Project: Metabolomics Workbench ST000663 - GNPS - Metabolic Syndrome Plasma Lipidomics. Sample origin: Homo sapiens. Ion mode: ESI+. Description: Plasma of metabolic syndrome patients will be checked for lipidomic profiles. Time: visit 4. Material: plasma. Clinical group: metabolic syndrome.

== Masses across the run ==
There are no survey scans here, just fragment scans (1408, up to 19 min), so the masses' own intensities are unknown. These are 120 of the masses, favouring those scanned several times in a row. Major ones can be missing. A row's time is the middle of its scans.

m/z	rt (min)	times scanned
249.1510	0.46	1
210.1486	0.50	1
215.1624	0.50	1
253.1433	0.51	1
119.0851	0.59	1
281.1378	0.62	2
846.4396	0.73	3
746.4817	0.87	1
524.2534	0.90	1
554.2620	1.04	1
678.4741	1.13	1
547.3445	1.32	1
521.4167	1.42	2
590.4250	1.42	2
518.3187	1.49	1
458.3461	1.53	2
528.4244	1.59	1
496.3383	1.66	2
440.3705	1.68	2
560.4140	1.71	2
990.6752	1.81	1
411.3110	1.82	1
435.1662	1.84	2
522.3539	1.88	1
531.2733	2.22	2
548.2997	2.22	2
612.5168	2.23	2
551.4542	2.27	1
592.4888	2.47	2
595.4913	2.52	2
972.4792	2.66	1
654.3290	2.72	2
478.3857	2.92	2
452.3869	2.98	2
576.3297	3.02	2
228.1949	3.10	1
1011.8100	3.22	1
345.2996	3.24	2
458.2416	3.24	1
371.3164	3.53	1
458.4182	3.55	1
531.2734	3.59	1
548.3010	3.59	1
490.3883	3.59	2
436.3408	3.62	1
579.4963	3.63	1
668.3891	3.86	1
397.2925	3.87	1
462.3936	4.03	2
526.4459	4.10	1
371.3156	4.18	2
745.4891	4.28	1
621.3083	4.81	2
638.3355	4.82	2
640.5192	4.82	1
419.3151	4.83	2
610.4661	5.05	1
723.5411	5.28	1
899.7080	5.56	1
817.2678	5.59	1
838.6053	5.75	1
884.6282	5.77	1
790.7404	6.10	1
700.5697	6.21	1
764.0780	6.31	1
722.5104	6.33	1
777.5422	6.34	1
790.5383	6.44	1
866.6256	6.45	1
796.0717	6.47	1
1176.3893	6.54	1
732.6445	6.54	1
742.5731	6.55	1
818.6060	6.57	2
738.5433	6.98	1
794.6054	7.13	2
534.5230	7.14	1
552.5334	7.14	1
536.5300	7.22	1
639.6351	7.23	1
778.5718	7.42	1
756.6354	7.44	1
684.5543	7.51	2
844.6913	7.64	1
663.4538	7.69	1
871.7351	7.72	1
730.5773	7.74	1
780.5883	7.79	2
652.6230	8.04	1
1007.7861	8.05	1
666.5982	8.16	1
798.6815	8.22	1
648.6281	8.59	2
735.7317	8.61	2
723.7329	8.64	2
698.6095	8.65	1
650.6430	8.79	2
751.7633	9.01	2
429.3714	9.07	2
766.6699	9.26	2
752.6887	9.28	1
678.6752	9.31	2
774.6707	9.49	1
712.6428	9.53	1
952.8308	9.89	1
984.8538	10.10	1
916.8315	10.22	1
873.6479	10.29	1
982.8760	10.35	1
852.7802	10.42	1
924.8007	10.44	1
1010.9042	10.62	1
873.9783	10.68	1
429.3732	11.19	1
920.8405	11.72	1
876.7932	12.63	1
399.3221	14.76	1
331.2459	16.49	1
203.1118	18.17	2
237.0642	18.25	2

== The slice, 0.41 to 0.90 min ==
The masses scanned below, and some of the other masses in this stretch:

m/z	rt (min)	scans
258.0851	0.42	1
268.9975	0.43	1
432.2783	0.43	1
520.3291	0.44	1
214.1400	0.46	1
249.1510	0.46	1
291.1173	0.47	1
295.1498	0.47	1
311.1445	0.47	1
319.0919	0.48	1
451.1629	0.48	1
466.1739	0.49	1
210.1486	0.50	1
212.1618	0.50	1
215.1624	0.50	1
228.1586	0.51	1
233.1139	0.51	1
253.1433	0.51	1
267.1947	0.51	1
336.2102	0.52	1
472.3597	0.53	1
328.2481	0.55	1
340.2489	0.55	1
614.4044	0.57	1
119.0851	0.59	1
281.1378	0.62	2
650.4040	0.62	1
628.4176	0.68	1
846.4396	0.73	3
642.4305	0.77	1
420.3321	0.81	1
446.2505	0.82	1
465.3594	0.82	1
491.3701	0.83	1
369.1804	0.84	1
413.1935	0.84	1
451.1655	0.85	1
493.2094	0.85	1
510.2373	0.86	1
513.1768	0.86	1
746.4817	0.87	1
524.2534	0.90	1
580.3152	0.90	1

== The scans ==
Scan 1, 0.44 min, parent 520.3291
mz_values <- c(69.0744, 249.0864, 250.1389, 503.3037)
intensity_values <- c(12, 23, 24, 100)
[M+NH4]+ of C22H46O12, probably undecaethylene glycol, OCCOCCOCCOCCOCCOCCOCCOCCOCCOCCOCCO. This scan alone may not settle the call.
Fragment ions: 503.3037 C22H47O12+ loss of NH3
Ranked candidates for C22H46O12 [M+NH4]+: undecaethylene glycol, OCCOCCOCCOCCOCCOCCOCCOCCOCCOCCOCCO (71%); other (29%)

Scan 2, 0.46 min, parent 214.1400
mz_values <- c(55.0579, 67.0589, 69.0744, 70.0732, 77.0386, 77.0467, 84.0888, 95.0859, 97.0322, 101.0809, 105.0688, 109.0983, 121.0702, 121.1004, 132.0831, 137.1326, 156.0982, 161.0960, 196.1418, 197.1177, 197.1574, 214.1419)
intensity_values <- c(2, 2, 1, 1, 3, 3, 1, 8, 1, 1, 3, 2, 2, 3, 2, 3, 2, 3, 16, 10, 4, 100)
The ion is C9H21NNaO3+. This ion alone may not settle the call.

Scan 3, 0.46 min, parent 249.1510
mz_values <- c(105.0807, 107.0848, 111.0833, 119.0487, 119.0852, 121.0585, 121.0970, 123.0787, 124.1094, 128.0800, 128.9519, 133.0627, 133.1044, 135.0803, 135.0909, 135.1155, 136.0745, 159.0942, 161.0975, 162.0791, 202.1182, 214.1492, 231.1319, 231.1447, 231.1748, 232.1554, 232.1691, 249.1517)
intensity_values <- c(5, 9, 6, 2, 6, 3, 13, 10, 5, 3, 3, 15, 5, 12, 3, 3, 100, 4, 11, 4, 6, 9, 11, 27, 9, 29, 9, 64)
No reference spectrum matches. Formula: undetermined.

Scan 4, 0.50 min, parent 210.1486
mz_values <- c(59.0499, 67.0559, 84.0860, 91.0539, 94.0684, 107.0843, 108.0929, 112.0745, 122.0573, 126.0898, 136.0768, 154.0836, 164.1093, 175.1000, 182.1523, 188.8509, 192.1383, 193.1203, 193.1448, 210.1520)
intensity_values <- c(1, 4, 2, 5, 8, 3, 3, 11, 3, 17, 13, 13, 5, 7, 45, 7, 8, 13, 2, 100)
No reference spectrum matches. Formula: undetermined. Losses from the precursor: H2O to 192.1383. Small ions: 136.0768 C8H10NO+, 91.0539 C7H7+. Often a marker: 136.0768 (tyrosine immonium); isomers are possible.

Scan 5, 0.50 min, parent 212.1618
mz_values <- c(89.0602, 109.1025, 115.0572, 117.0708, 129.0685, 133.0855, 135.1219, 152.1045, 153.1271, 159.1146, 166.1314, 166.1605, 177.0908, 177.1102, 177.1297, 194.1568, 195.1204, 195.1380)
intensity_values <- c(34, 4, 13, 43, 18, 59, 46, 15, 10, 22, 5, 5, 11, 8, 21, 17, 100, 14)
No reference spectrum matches. Formula: undetermined. Small ions: 89.0602 C4H9O2+. Often a marker: 89.0602 (polyethylene glycol unit); isomers are possible.

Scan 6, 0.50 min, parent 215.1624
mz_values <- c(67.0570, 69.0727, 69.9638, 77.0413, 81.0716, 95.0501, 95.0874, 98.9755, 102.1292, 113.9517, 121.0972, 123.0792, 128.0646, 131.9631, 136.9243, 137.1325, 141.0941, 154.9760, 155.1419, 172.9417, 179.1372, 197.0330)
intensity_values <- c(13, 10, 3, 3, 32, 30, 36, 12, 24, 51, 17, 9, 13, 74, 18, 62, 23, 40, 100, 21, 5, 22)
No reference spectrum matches. Formula: undetermined. Losses from the precursor: C2H4O2 to 155.1419. Small ions: 137.1325 C10H17+.

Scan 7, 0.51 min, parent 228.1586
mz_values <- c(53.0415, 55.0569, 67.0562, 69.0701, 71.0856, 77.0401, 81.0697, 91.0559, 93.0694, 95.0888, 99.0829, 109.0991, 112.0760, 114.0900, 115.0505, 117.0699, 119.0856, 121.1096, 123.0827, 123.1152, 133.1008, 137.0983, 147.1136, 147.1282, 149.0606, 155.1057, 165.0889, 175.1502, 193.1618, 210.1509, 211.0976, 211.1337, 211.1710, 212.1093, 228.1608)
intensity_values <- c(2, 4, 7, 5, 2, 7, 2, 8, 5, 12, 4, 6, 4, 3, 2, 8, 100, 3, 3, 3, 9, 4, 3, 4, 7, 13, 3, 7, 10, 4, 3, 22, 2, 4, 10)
Ion formula probably C12H22NO3+.
Fragment ions: 69.0701 C5H9+ loss of C7H13NO3; 93.0694 C7H9+ loss of C5H13NO3; 117.0699 C9H9+; 119.0856 C9H11+; 133.1008 C10H13+; 155.1057 C9H15O2+ loss of C3H7NO; 211.1337 C12H19O3+ loss of NH3; 228.1608 C12H22NO3+ (precursor)

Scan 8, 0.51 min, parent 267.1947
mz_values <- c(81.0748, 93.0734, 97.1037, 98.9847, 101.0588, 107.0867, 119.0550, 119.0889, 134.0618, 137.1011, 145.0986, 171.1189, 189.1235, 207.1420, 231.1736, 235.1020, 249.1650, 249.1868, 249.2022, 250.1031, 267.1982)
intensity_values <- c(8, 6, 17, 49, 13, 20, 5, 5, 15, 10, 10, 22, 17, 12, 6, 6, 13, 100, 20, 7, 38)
Ion formula probably C16H27O3+.

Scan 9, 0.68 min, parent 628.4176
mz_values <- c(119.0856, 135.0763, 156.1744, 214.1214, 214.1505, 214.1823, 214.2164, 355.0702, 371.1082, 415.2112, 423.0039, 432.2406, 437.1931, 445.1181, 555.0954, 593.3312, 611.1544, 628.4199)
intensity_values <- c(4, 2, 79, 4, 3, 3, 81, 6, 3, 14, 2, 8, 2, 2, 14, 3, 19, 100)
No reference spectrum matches. Formula candidates: C37H58NO7+ 0.37. Small ions: 156.1744 C10H22N+.

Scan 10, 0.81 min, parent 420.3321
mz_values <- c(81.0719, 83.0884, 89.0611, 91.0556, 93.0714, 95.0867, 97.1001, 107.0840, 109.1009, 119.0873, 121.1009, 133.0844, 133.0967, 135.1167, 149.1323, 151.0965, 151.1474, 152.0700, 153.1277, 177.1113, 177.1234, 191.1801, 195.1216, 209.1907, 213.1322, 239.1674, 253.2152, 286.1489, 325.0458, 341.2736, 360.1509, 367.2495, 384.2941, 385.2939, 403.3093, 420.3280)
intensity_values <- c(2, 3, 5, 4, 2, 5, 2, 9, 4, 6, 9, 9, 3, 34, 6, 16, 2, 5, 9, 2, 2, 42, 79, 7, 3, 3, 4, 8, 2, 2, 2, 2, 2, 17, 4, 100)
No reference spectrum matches. Formula candidates: C22H46NO6+ 0.73. The first would be C22H42O6 as [M+NH4]+. Under C22H46NO6+: fragments: 385.2939 C22H41O5+, 209.1907 C14H25O+, 195.1216 C8H19O5+, 191.1801 C14H23+, 153.1277 C10H17O+, 152.0700 C8H10NO2+, 151.0965 C6H15O4+, 149.1323 C11H17+, 135.1167 C10H15+, 121.1009 C9H13+, 109.1009 C8H13+, 95.0867 C7H11+.

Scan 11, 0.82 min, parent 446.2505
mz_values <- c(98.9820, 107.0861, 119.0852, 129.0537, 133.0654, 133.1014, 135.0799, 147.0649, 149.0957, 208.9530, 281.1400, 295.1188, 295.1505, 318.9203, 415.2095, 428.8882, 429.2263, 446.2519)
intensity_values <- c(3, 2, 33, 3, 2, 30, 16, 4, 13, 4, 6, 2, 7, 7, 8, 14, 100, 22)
Ion formula probably C25H36NO6+. This scan alone may not settle the call.
Fragment ions: 119.0852 C9H11+; 133.1014 C10H13+; 135.0799 C9H11O+; 149.0957 C10H13O+; 281.1400 C15H21O5+ loss of C10H15NO; 415.2095 C24H31O6+ loss of CH5N; 429.2263 C25H33O6+ loss of NH3; 446.2519 C25H36NO6+ (precursor)
Ranked candidates for C25H32O6 [M+NH4]+: Cc1ccc(C2OC(C(O)CO)C3OC(c4ccc(C)c(C)c4)OC(C)C3O2)cc1C (6%); Cc1ccc(C2OC3COC(c4ccc(C(C)C)cc4)OC3C(C(O)CO)O2)cc1C (4%); other (90%)

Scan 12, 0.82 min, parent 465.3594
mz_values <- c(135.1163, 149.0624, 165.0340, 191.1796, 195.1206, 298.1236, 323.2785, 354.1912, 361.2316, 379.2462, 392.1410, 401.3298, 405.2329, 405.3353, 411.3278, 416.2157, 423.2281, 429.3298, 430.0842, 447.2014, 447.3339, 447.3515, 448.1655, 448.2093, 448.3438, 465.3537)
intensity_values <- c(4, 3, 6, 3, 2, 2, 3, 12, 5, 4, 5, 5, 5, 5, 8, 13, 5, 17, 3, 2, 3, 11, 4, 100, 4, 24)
Ion formula probably C28H49O5+. This scan alone may not settle the call. Some main peaks are unassigned, so the spectrum may be mixed.

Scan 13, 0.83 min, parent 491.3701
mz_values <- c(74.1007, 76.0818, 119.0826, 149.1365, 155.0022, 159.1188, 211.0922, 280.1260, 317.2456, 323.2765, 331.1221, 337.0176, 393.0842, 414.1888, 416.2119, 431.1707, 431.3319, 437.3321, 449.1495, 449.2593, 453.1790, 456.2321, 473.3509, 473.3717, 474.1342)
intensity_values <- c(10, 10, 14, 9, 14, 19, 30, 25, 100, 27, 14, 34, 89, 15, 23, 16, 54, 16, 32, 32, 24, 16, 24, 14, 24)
Ion formula probably C30H51O5+.

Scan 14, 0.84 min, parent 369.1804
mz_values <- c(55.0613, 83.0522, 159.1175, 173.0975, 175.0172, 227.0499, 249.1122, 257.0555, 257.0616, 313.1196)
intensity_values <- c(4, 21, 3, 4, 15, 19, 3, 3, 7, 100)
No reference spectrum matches. Formula candidates: C21H25N2O4+ 0.41. Losses from the precursor: C4H8 to 313.1196.

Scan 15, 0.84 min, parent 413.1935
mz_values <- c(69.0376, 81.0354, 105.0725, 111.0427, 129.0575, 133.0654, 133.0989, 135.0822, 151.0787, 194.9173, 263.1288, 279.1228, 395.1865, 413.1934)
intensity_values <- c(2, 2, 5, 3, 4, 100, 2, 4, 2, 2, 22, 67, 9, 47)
Ion C24H29O6+, likely [M+H]+ of C24H28O6; structure open.
Fragment ions: 133.0654 C9H9O+; 263.1288 C15H19O4+ loss of C9H10O2; 279.1228 C15H19O5+ loss of C9H10O; 395.1865 C24H27O5+ loss of H2O; 413.1934 C24H29O6+ (precursor)

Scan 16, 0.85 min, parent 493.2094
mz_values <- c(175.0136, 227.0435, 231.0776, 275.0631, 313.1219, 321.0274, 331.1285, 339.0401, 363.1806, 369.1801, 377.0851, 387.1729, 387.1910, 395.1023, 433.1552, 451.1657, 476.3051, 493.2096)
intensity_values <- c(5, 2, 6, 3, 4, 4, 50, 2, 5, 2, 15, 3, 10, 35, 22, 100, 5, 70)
Ion formula probably C22H39O8P2+. This ion alone may not settle the call.
Fragment ions: 231.0776 C10H16O4P+; 321.0274 C11H15O7P2+ loss of C11H24O; 395.1023 C15H25O8P2+ loss of C7H14; 433.1552 C19H31O7P2+ loss of C3H8O; 451.1657 C19H33O8P2+ loss of C3H6; 493.2096 C22H39O8P2+ (precursor)

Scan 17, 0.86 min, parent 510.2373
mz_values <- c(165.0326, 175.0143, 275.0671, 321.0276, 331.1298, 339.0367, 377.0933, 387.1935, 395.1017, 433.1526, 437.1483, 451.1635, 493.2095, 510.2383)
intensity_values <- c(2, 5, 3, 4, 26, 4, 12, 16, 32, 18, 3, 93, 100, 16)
Ion C22H42NO8P2+, likely [M+NH4]+ of C22H38O8P2; structure open. This scan alone may not settle the call.
Fragment ions: 395.1017 C15H25O8P2+ loss of C7H17N; 433.1526 C19H31O7P2+; 451.1635 C19H33O8P2+ loss of C3H9N; 493.2095 C22H39O8P2+ loss of NH3; 510.2383 C22H42NO8P2+ (precursor)

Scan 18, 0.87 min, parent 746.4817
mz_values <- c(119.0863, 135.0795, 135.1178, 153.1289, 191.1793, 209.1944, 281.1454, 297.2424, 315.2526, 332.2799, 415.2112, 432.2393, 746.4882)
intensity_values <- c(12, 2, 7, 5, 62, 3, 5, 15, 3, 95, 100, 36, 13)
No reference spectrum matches. Formula candidates: C42H68NO10+ 0.15. Small ions: 135.1178 C10H15+, 119.0863 C9H11+.

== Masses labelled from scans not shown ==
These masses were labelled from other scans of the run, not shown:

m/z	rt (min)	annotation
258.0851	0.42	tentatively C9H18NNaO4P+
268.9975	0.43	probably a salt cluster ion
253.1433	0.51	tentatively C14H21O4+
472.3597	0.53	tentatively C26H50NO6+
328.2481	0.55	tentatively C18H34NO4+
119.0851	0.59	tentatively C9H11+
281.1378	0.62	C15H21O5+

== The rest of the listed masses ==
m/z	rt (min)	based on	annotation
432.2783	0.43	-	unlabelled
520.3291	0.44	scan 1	likely undecaethylene glycol, C22H46O12 [M+NH4]+, usually a lab contaminant
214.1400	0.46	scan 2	probably C9H21NNaO3+
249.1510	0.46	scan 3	unlabelled
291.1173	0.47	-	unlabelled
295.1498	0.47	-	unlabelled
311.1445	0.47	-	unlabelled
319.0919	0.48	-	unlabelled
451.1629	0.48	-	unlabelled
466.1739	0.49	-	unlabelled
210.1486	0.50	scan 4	unlabelled
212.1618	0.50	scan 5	unlabelled
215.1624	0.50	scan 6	unlabelled
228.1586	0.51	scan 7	tentatively C12H22NO3+
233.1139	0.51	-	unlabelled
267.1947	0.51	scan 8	tentatively C16H27O3+
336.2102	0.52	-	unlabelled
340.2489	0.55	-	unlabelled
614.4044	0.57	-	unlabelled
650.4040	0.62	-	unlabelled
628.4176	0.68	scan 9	unlabelled
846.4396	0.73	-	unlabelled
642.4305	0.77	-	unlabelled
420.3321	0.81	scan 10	unlabelled
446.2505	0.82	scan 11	tentatively C25H36NO6+
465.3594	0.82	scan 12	tentatively C28H49O5+ (the spectrum may be mixed)
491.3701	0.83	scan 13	tentatively C30H51O5+
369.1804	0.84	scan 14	unlabelled
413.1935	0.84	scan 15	probably C24H28O6 [M+H]+
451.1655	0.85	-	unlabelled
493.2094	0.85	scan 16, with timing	probably [M+H]+ of the molecule that gives 510.2373 (C22H38O8P2)
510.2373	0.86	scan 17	probably C22H38O8P2 [M+NH4]+
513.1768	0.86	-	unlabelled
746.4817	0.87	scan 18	unlabelled
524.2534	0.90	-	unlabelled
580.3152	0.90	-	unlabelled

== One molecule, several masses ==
- At 0.86 min, 2 masses probably come from one molecule, C22H38O8P2: 510.2373 [M+NH4]+ and 493.2094 [M+H]+.